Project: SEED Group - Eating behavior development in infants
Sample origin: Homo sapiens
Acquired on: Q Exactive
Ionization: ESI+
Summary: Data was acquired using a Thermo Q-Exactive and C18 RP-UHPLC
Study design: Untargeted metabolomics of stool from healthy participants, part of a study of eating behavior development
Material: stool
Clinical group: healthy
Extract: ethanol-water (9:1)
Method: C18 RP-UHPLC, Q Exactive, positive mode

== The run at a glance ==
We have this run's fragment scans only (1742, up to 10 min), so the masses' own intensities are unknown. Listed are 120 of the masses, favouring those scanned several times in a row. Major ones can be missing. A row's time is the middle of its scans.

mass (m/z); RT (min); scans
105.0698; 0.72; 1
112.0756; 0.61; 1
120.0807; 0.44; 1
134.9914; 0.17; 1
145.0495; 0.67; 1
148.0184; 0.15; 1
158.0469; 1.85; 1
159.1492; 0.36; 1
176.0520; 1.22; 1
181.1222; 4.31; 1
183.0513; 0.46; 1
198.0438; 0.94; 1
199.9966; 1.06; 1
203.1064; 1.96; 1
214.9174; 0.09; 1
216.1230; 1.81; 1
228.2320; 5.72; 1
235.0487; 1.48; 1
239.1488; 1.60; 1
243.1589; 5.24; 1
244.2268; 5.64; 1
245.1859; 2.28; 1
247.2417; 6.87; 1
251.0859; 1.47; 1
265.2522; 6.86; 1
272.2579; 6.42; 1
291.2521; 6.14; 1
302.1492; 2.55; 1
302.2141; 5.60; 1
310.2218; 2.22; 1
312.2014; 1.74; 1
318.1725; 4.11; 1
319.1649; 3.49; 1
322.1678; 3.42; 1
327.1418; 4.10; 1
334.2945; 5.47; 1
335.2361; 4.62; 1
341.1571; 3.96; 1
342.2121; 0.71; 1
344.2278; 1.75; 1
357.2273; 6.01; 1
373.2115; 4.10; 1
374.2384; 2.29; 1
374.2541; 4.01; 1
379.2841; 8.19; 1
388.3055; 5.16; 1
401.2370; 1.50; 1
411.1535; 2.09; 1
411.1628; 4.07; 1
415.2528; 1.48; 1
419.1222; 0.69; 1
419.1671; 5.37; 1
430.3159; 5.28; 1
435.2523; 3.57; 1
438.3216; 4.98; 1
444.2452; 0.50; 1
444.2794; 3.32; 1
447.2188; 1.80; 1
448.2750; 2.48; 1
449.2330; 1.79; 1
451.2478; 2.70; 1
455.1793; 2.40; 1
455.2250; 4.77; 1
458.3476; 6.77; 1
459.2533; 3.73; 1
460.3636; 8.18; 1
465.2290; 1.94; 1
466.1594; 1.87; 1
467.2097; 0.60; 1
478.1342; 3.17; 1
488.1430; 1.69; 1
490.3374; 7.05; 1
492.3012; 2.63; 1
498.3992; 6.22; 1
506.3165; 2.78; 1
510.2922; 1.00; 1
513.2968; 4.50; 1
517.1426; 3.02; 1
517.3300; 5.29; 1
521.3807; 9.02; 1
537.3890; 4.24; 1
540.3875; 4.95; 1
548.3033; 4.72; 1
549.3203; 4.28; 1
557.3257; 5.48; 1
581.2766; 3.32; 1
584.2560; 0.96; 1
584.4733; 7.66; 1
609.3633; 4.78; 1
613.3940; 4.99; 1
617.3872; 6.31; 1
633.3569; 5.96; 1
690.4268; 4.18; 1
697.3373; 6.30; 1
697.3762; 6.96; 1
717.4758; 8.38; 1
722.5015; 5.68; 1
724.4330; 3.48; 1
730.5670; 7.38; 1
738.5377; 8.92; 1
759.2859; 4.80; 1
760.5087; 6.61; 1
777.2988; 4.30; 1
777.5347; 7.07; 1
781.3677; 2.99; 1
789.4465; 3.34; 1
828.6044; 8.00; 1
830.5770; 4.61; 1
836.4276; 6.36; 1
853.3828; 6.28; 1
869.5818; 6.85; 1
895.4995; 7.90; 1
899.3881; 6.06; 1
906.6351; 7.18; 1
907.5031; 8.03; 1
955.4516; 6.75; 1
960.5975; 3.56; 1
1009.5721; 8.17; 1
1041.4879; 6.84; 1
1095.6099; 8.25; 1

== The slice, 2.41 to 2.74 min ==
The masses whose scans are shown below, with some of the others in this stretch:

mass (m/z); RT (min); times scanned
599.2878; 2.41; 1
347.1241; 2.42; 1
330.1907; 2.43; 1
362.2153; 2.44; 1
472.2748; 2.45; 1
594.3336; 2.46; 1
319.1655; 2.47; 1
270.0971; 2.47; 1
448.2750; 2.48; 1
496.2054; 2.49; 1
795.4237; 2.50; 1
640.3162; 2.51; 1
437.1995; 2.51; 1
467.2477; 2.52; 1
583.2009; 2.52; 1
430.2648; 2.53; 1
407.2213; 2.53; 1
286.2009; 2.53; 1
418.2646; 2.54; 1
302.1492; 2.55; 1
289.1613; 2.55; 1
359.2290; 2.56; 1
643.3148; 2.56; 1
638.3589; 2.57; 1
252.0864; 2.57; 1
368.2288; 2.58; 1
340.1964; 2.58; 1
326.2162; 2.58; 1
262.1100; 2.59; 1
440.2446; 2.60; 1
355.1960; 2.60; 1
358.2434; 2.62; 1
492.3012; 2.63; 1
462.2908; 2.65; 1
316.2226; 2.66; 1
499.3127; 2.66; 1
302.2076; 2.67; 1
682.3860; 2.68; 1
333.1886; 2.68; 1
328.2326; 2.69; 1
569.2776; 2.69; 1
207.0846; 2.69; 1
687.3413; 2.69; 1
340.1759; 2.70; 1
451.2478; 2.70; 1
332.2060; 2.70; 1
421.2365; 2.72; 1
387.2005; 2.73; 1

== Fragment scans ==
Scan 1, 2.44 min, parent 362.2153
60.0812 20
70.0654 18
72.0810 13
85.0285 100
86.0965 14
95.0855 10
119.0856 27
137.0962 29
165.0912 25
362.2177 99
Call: Ion C17H32NO7+, likely [M+H]+ of C17H31NO7; structure open. (p = 0.95).
Annotated peaks:
  60.0812: C3H10N+
  70.0654: C4H8N+
  72.0810: C4H10N+
  85.0285: C4H5O2+
  86.0965: C5H12N+
  95.0855: C7H11+
  119.0856: C9H11+
  137.0962: C9H13O+
  165.0912: C10H13O2+
  362.2177: C17H32NO7+ (precursor)

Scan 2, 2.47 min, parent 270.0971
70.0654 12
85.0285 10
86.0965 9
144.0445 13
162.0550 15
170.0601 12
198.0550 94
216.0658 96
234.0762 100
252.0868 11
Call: Ion C12H16NO6+, likely [M+H]+ of C12H15NO6; structure open. (p = 0.97). Class: Benzene and substituted derivatives.
Structure candidates for C12H15NO6 [M+H]+, most likely first:
  48% 2-(2,3,4,5-tetrahydroxypent-1-enylamino)benzoic acid, O=C(O)c1ccccc1NC=C(O)C(O)C(O)CO
  13% 2-[(2,3,4-trihydroxyoxolan-2-yl)methylamino]benzoic acid, O=C(O)c1ccccc1NCC1(O)OCC(O)C1O
  6% Nc1c(C(=O)O)cccc1C1OC(CO)C(O)C1O
  4% O=C(O)c1ccccc1NC1OC(CO)C(O)C1O
  4% 2-[(3,4,5-trihydroxyoxan-2-yl)amino]benzoic acid, O=C(O)c1ccccc1NC1OCC(O)C(O)C1O
  25% not listed
Annotated peaks:
  70.0654: C4H8N+
  85.0285: C4H5O2+
  86.0965: C5H12N+
  144.0445: C9H6NO+
  162.0550: C9H8NO2+
  170.0601: C11H8NO+
  198.0550: C12H8NO2+
  216.0658: C12H10NO3+ loss of 3 H2O
  234.0762: C12H12NO4+ loss of 2 H2O
  252.0868: C12H14NO5+ loss of H2O

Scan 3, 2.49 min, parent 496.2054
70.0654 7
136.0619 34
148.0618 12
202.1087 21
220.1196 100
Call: Low-mass fragments fit 148.0618 C6H6N5+, 136.0619 C5H6N5+, 70.0654 C4H8N+.

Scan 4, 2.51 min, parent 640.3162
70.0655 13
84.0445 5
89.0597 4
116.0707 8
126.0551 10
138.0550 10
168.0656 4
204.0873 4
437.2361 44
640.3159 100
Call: Ion C26H51NNaO15+, likely [M+Na]+ of C26H51NO15; structure open. Another ion of the same compound would help confirm this. (p = 0.78).
Annotated peaks:
  70.0655: C4H8N+
  84.0445: C4H6NO+
  89.0597: C4H9O2+
  116.0707: C5H10NO2+
  126.0551: C6H8NO2+
  138.0550: C7H8NO2+
  168.0656: C8H10NO3+
  204.0873: C8H14NO5+
  437.2361: C18H38NaO10+
  640.3159: C26H51NNaO15+ (precursor)

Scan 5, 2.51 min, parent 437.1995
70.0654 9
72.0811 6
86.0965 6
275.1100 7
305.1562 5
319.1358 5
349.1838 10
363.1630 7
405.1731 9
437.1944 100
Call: Mass differences fit CH4O to 405.1731, C5H8O4 to 305.1562. Low-mass fragments fit 86.0965 C5H12N+, 72.0811 C4H10N+, 70.0654 C4H8N+.

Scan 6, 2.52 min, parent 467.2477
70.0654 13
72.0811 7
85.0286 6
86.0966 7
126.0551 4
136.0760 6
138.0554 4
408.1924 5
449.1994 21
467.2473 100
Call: Ion formula probably C22H35N4O7+. A better scan would help confirm this. (p = 0.67).
Annotated peaks:
  70.0654: C4H8N+
  72.0811: C4H10N+
  85.0286: C4H5O2+
  86.0966: C5H12N+
  126.0551: C6H8NO2+
  136.0760: C8H10NO+
  138.0554: C7H8NO2+
  467.2473: C22H35N4O7+ (precursor)

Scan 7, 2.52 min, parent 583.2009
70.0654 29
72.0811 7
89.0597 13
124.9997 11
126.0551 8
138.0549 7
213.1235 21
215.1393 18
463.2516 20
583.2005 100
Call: Low-mass fragments fit 138.0549 C7H8NO2+, 126.0551 C6H8NO2+, 89.0597 C4H9O2+, 72.0811 C4H10N+, 70.0654 C4H8N+.

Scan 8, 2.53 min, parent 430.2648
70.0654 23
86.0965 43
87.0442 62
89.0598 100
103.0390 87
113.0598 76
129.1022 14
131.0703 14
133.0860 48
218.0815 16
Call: Ion formula probably C18H40NO10+. (p = 0.83).
Annotated peaks:
  87.0442: C4H7O2+
  89.0598: C4H9O2+
  103.0390: C4H7O3+
  113.0598: C6H9O2+
  131.0703: C6H11O3+
  218.0815: C12H12NO3+

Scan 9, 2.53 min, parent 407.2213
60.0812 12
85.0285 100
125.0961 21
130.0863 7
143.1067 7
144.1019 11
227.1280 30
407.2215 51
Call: Ion C18H35N2O6S+, likely [M+H]+ of C18H34N2O6S; structure open. (p = 0.92).
Structure candidates for C18H34N2O6S [M+H]+, most likely first:
  19% CCCCCC(CC(=O)OC(CC(=O)[O-])C[N+](C)(C)C)SCC(N)C(=O)O (in silico)
  81% not listed
Annotated peaks:
  60.0812: C3H10N+
  85.0285: C4H5O2+
  125.0961: C8H13O+
  130.0863: C6H12NO2+
  143.1067: C8H15O2+
  144.1019: C7H14NO2+
  227.1280: C12H19O4+
  407.2215: C18H35N2O6S+ (precursor)

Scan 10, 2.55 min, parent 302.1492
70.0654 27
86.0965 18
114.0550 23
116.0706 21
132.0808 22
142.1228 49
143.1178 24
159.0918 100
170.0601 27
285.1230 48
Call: [M+H]+ of C16H19N3O3; probably trp-pro, NC(Cc1c[nH]c2ccccc12)C(=O)N1CCCC1C(=O)O or a near isomer. (p = 0.90). Class: Carboxylic acids and derivatives.
Annotated peaks:
  70.0654: C4H8N+
  86.0965: C5H12N+
  114.0550: C5H8NO2+
  116.0706: C5H10NO2+
  132.0808: C9H10N+
  142.1228: C8H16NO+
  143.1178: C7H15N2O+
  159.0918: C10H11N2+
  170.0601: C11H8NO+
  285.1230: C16H17N2O3+ loss of NH3

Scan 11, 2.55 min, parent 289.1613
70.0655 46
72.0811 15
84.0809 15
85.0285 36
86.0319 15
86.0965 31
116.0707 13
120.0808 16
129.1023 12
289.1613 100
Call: Low-mass fragments fit 86.0965 C5H12N+, 85.0285 C4H5O2+, 84.0809 C5H10N+, 72.0811 C4H10N+, 70.0655 C4H8N+.

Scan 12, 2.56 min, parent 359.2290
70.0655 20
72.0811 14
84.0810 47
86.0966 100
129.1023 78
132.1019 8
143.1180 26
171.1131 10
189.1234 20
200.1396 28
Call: Ion C16H31N4O5+, likely [M+H]+ of C16H30N4O5; structure open. (p = 0.92).
Annotated peaks:
  70.0655: C4H8N+
  72.0811: C4H10N+
  84.0810: C5H10N+
  86.0966: C5H12N+
  129.1023: C6H13N2O+
  132.1019: C6H14NO2+
  143.1180: C7H15N2O+
  171.1131: C8H15N2O2+
  189.1234: C8H17N2O3+
  200.1396: C9H18N3O2+

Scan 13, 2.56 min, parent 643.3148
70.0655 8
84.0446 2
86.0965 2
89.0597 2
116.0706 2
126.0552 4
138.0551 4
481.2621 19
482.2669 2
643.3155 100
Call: Mass differences fit C6H10O5 to 481.2621. Low-mass fragments fit 138.0551 C7H8NO2+, 126.0552 C6H8NO2+, 116.0706 C5H10NO2+, 89.0597 C4H9O2+, 86.0965 C5H12N+, 84.0446 C4H6NO+, 70.0655 C4H8N+.

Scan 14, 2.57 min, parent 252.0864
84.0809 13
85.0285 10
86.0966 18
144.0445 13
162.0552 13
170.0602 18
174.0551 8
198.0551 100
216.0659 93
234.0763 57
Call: The ion is C12H14NO5+. (p = 1.00).
Structure candidates for C12H15NO6 [M+H-H2O]+, most likely first:
  47% 2-(2,3,4,5-tetrahydroxypent-1-enylamino)benzoic acid, O=C(O)c1ccccc1NC=C(O)C(O)C(O)CO
  53% not listed
Annotated peaks:
  84.0809: C5H10N+
  85.0285: C4H5O2+
  144.0445: C9H6NO+
  162.0552: C9H8NO2+ loss of C3H6O3
  170.0602: C11H8NO+
  174.0551: C10H8NO2+ loss of C2H6O3
  198.0551: C12H8NO2+ loss of 3 H2O
  216.0659: C12H10NO3+ loss of 2 H2O
  234.0763: C12H12NO4+ loss of H2O

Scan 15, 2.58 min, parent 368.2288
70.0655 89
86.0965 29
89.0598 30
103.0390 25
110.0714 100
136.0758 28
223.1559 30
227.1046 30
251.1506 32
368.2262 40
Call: Ion formula probably C17H30N5O4+. (p = 0.83).
Structure candidates for C17H29N5O4 [M+H]+, most likely first:
  9% CCC(C)C(NC(=O)C(N)Cc1cnc[nH]1)C(=O)NC(C(=O)O)C(C)C
  7% CC(C)CC(N)C(=O)NC(Cc1cnc[nH]1)C(=O)NC(C(=O)O)C(C)C
  84% not listed
Annotated peaks:
  70.0655: C4H8N+
  86.0965: C5H12N+
  103.0390: C4H7O3+
  110.0714: C5H8N3+
  136.0758: C8H10NO+
  223.1559: C11H19N4O+
  251.1506: C12H19N4O2+
  368.2262: C17H30N5O4+ (precursor)

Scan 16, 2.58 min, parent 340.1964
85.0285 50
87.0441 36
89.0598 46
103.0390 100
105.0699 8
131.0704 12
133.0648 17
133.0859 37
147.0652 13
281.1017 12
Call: The ion is C14H30NO8+. (p = 0.99).
Annotated peaks:
  85.0285: C4H5O2+
  87.0441: C4H7O2+
  89.0598: C4H9O2+
  103.0390: C4H7O3+
  105.0699: C8H9+
  131.0704: C6H11O3+
  133.0648: C9H9O+
  147.0652: C6H11O4+

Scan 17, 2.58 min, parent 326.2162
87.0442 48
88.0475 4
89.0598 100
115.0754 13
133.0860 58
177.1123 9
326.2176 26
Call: Ion C14H32NO7+, likely [M+NH4]+ of C14H28O7; structure open. (p = 0.92).
Structure candidates, most likely first:
  45% 21-Crown-7, C1COCCOCCOCCOCCOCCOCCO1 as [M+NH4]+
  12% C=COCCOCCOCCOCCOCCOCCO as [M+NH4]+
  7% 2-methyl-1,3,6,9,12,15,18-heptaoxacycloicosane, CC1OCCOCCOCCOCCOCCOCCO1 as [M+NH4]+
  3% NCCOCCOCCOCCOCCOCCOCCO as [M+H]+
  33% not listed
Annotated peaks:
  87.0442: C4H7O2+
  89.0598: C4H9O2+
  115.0754: C6H11O2+
  177.1123: C8H17O4+
  326.2176: C14H32NO7+ (precursor)

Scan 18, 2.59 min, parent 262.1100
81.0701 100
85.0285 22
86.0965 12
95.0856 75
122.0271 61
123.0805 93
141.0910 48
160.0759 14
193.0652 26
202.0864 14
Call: Ion formula probably C11H20NO4S+. (p = 0.60). Class: Carboxylic acids and derivatives.
Annotated peaks:
  81.0701: C6H9+
  85.0285: C4H5O2+
  86.0965: C5H12N+
  95.0856: C7H11+
  122.0271: C3H8NO2S+
  123.0805: C8H11O+
  141.0910: C8H13O2+
  160.0759: C10H10NO+

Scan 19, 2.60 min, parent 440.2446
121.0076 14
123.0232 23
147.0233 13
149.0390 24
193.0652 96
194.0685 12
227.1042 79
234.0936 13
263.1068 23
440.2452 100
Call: Ion formula probably C17H39NNaO10+. Another ion of the same compound would help confirm this.

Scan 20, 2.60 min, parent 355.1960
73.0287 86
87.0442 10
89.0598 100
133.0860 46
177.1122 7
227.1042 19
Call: Ion C15H31O9+, likely [M+H]+ of C15H30O9; structure open. (p = 0.98). Class: Carboxylic acids and derivatives.
Structure candidates for C15H30O9 [M+H]+, most likely first:
  22% O=COCCOCCOCCOCCOCCOCCOCCO (in silico)
  78% not listed
Annotated peaks:
  73.0287: C3H5O2+
  87.0442: C4H7O2+
  89.0598: C4H9O2+
  177.1122: C8H17O4+

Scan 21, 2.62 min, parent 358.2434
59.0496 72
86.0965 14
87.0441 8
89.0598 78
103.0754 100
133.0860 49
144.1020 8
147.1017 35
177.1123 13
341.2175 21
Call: Likely COCCOCCOCCOCCOCCOCCOCCO (C15H32O8, [M+NH4]+). (p = 0.78). Class: Organooxygen compounds.
Structure candidates for C15H32O8 [M+NH4]+, most likely first:
  78% COCCOCCOCCOCCOCCOCCOCCO
  22% not listed
Annotated peaks:
  59.0496: C3H7O+
  87.0441: C4H7O2+
  89.0598: C4H9O2+
  103.0754: C5H11O2+ (piece *CCOCCOC)
  147.1017: C7H15O3+ (piece *CCOCCOCCOC)
  177.1123: C8H17O4+
  341.2175: C15H33O8+ loss of NH3

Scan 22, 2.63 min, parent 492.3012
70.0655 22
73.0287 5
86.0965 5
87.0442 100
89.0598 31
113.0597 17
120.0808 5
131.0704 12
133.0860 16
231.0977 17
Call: Ion formula probably C20H46NO12+. (p = 0.68). Class: Organooxygen compounds.
Annotated peaks:
  73.0287: C3H5O2+
  87.0442: C4H7O2+
  89.0598: C4H9O2+
  113.0597: C6H9O2+
  131.0704: C6H11O3+

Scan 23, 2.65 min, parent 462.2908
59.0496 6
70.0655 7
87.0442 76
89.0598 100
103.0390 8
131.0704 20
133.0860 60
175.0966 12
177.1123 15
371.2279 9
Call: [M+NH4]+ of C19H40O11; a weak lead is OCCOCCOCCOCCOCCOCCOCCOCCOCCOCO or something close to it. (p = 0.51).
Annotated peaks:
  59.0496: C3H7O+
  87.0442: C4H7O2+
  89.0598: C4H9O2+
  103.0390: C4H7O3+
  131.0704: C6H11O3+
  175.0966: C8H15O4+
  177.1123: C8H17O4+
  371.2279: C16H35O9+ loss of C3H9NO2

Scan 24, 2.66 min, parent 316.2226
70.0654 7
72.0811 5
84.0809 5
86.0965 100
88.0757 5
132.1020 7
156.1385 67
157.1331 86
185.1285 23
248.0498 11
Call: Ion C15H30N3O4+, likely [M+H]+ of C15H29N3O4; structure open. (p = 0.95).
Structure candidates for C15H29N3O4 [M+H]+, most likely first:
  8% Ala-Ile-Ile, CCC(C)C(NC(=O)C(NC(=O)C(C)N)C(C)CC)C(=O)O
  6% Ala-Ile-Leu, CCC(C)C(NC(=O)C(C)N)C(=O)NC(CC(C)C)C(=O)O
  5% Ala-Leu-Ile, CCC(C)C(NC(=O)C(CC(C)C)NC(=O)C(C)N)C(=O)O
  3% Ala-Leu-Leu, CC(C)CC(NC(=O)C(CC(C)C)NC(=O)C(C)N)C(=O)O
  78% not listed
Annotated peaks:
  70.0654: C4H8N+
  72.0811: C4H10N+
  84.0809: C5H10N+
  86.0965: C5H12N+
  88.0757: C4H10NO+
  132.1020: C6H14NO2+
  156.1385: C9H18NO+
  157.1331: C8H17N2O+
  185.1285: C9H17N2O2+

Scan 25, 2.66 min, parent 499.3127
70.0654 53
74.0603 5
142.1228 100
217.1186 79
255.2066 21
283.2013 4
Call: Ranked ion formulas (unconfirmed): C24H43N4O7+ 0.35; C22H48N2O8P+ 0.08. Low-mass fragments fit 142.1228 C8H16NO+, 70.0654 C4H8N+.

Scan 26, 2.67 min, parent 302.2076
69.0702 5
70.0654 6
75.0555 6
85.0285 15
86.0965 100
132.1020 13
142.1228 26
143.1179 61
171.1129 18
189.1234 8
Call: Ion C14H28N3O4+, likely [M+H]+ of C14H27N3O4; structure open. (p = 0.96).
Structure candidates for C14H27N3O4 [M+H]+, most likely first:
  17% Gly-Ile-Ile, CCC(C)C(NC(=O)C(NC(=O)CN)C(C)CC)C(=O)O
  5% Gly-Leu-Ile, CCC(C)C(NC(=O)C(CC(C)C)NC(=O)CN)C(=O)O
  4% Gly-Ile-Leu, CCC(C)C(NC(=O)CN)C(=O)NC(CC(C)C)C(=O)O
  74% not listed
Annotated peaks:
  69.0702: C5H9+
  70.0654: C4H8N+
  75.0555: C2H7N2O+
  85.0285: C4H5O2+
  86.0965: C5H12N+
  132.1020: C6H14NO2+
  142.1228: C8H16NO+
  143.1179: C7H15N2O+
  171.1129: C8H15N2O2+
  189.1234: C8H17N2O3+

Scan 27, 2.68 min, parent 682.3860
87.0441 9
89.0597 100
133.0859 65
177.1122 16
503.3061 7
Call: Ion C28H60NO17+, likely [M+NH4]+ of C28H56O17; structure open. (p = 0.94). Class: Organooxygen compounds.
Structure candidates for C28H56O17 [M+NH4]+, most likely first:
  16% OCCOCCOCCOCCOCCOCCOCCOCCOCCOCCOCCOC1OC(CO)C(O)C(O)C1O (in silico)
  84% not listed
Annotated peaks:
  87.0441: C4H7O2+
  89.0597: C4H9O2+
  177.1122: C8H17O4+
  503.3061: C22H47O12+

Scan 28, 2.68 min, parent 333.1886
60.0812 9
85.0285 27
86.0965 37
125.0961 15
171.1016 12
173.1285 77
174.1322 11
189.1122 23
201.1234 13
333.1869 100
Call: Low-mass fragments fit 173.1285 C8H17N2O2+, 125.0961 C8H13O+, 86.0965 C5H12N+, 85.0285 C4H5O2+, 60.0812 C3H10N+.

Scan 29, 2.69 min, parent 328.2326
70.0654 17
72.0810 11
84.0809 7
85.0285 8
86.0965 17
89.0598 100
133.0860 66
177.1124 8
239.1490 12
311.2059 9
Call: Ion C14H34NO7+, likely [M+NH4]+ of C14H30O7; structure open. (p = 0.88). Class: Organooxygen compounds.
Structure candidates for C14H30O7 [M+NH4]+, most likely first:
  48% CCOCCOCCOCCOCCOCCOCCO
  3% CCC(O)COCCOCCOCCOCCOCCO
  49% not listed
Annotated peaks:
  85.0285: C4H5O2+
  89.0598: C4H9O2+
  177.1124: C8H17O4+
  239.1490: C10H23O6+ loss of C4H11NO
  311.2059: C14H31O7+ loss of NH3

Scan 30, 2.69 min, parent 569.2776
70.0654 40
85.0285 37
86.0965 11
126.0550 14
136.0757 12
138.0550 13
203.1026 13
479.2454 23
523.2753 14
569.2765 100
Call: Low-mass fragments fit 138.0550 C7H8NO2+, 136.0757 C8H10NO+, 126.0550 C6H8NO2+, 86.0965 C5H12N+, 85.0285 C4H5O2+, 70.0654 C4H8N+.

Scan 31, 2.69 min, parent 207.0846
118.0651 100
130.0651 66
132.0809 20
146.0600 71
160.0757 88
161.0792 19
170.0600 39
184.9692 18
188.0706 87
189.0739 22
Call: Likely Indolelactic acid, O=C(O)C(O)Cc1c[nH]c2ccccc12 (C11H11NO3, [M+H]+). (p = 0.85) Class: Indoles and derivatives. What was isolated is the M+1 isotope of that ion.

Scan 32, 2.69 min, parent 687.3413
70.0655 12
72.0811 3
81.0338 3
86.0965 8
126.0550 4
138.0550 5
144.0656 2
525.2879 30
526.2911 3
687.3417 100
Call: Comes out with scan 27, and together they fit one molecule, C28H56O17, as [M+NH4]+ there and [M+Na]+ here. Without that clue: Mass differences fit C6H10O5 to 525.2879. Low-mass fragments fit 144.0656 C6H10NO3+, 138.0550 C7H8NO2+, 126.0550 C6H8NO2+, 86.0965 C5H12N+, 81.0338 C5H5O+, 72.0811 C4H10N+, 70.0655 C4H8N+.

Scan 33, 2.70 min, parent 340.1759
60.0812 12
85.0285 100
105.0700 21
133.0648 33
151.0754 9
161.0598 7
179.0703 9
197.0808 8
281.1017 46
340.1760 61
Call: A weak lead: CAR 10:4;O2, C17H25NO6, [M+H]+. (p = 0.52).
Annotated peaks:
  60.0812: C3H10N+
  85.0285: C4H5O2+
  105.0700: C8H9+
  133.0648: C9H9O+
  151.0754: C9H11O2+
  161.0598: C10H9O2+
  179.0703: C10H11O3+
  197.0808: C10H13O4+
  281.1017: C14H17O6+ loss of C3H9N
  340.1760: C17H26NO6+ (precursor)

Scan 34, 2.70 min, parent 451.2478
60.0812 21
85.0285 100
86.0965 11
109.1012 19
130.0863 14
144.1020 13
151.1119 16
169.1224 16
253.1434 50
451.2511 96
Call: Low-mass fragments fit 169.1224 C10H17O2+, 151.1119 C10H15O+, 144.1020 C7H14NO2+, 130.0863 C6H12NO2+, 109.1012 C8H13+, 86.0965 C5H12N+, 85.0285 C4H5O2+, 60.0812 C3H10N+.

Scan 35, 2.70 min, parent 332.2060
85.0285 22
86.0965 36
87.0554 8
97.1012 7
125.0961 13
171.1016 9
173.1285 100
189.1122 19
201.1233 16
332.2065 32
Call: Ion formula probably C16H30NO6+.

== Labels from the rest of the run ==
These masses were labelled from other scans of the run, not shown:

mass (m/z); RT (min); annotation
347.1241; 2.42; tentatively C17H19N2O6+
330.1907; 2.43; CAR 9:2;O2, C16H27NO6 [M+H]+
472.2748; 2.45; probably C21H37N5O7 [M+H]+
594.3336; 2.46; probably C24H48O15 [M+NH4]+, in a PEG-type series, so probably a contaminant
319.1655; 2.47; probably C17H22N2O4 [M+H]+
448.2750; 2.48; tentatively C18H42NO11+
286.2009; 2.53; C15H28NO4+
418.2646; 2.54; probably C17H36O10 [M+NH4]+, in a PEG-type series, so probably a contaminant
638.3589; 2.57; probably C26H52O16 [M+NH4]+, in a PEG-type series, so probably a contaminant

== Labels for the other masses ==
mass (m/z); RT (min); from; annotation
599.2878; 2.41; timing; probably [M+Na]+ of the molecule that gives 594.3336 (C24H48O15), in a PEG-type series, so probably a contaminant
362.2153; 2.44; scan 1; probably C17H31NO7 [M+H]+
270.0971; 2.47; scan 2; probably C12H15NO6 [M+H]+
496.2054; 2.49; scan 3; unassigned
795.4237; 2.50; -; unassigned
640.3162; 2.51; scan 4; probably C26H51NO15 [M+Na]+
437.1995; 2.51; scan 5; unassigned
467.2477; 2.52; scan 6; tentatively C22H35N4O7+
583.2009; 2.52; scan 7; unassigned
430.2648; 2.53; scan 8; tentatively C18H40NO10+
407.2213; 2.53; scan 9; probably C18H34N2O6S [M+H]+
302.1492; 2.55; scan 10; likely trp-pro or an isomer, C16H19N3O3 [M+H]+
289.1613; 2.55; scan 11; unassigned
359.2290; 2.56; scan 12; probably C16H30N4O5 [M+H]+
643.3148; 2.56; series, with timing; probably [M+Na]+ of the molecule that gives 638.3589 (C26H52O16), in a PEG-type series, so probably a contaminant
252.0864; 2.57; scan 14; C12H14NO5+
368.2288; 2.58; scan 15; tentatively C17H30N5O4+
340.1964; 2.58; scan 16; C14H30NO8+
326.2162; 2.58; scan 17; probably C14H28O7 [M+NH4]+
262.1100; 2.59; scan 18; tentatively C11H20NO4S+
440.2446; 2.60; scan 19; tentatively C17H39NNaO10+
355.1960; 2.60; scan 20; probably C15H30O9 [M+H]+
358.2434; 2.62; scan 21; likely COCCOCCOCCOCCOCCOCCOCCO, C15H32O8 [M+NH4]+, usually a lab contaminant
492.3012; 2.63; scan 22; tentatively C20H46NO12+
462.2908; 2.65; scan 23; tentatively OCCOCCOCCOCCOCCOCCOCCOCCOCCOCO or an isomer, C19H40O11 [M+NH4]+, usually a lab contaminant
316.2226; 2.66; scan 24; probably C15H29N3O4 [M+H]+
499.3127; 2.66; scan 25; unassigned
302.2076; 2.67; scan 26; probably C14H27N3O4 [M+H]+
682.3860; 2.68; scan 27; probably C28H56O17 [M+NH4]+, in a PEG-type series, so probably a contaminant
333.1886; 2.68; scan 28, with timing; probably [M+Na]+ of the molecule that gives 328.2326 (C14H30O7)
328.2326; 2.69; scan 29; probably C14H30O7 [M+NH4]+
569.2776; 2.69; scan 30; unassigned
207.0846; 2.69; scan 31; perhaps an isotope peak of C11H12NO3+
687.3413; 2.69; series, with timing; probably [M+Na]+ of the molecule that gives 682.3860 (C28H56O17), in a PEG-type series, so probably a contaminant
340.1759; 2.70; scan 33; tentatively CAR 10:4;O2, C17H25NO6 [M+H]+
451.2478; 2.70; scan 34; unassigned
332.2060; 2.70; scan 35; tentatively C16H30NO6+
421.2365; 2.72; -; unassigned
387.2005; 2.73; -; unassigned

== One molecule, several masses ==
- At 2.46 min, 2 masses probably come from one molecule, C24H48O15, in a PEG-type series, so probably a contaminant: 594.3336 [M+NH4]+ and 599.2878 [M+Na]+.
- At 2.57 min, 2 masses probably come from one molecule, C26H52O16, in a PEG-type series, so probably a contaminant: 638.3589 [M+NH4]+ and 643.3148 [M+Na]+.
- At 2.68 min, 2 masses probably come from one molecule, C28H56O17, in a PEG-type series, so probably a contaminant: 682.3860 [M+NH4]+ and 687.3413 [M+Na]+.
- At 2.69 min, 2 masses probably come from one molecule, C14H30O7: 328.2326 [M+NH4]+ and 333.1886 [M+Na]+.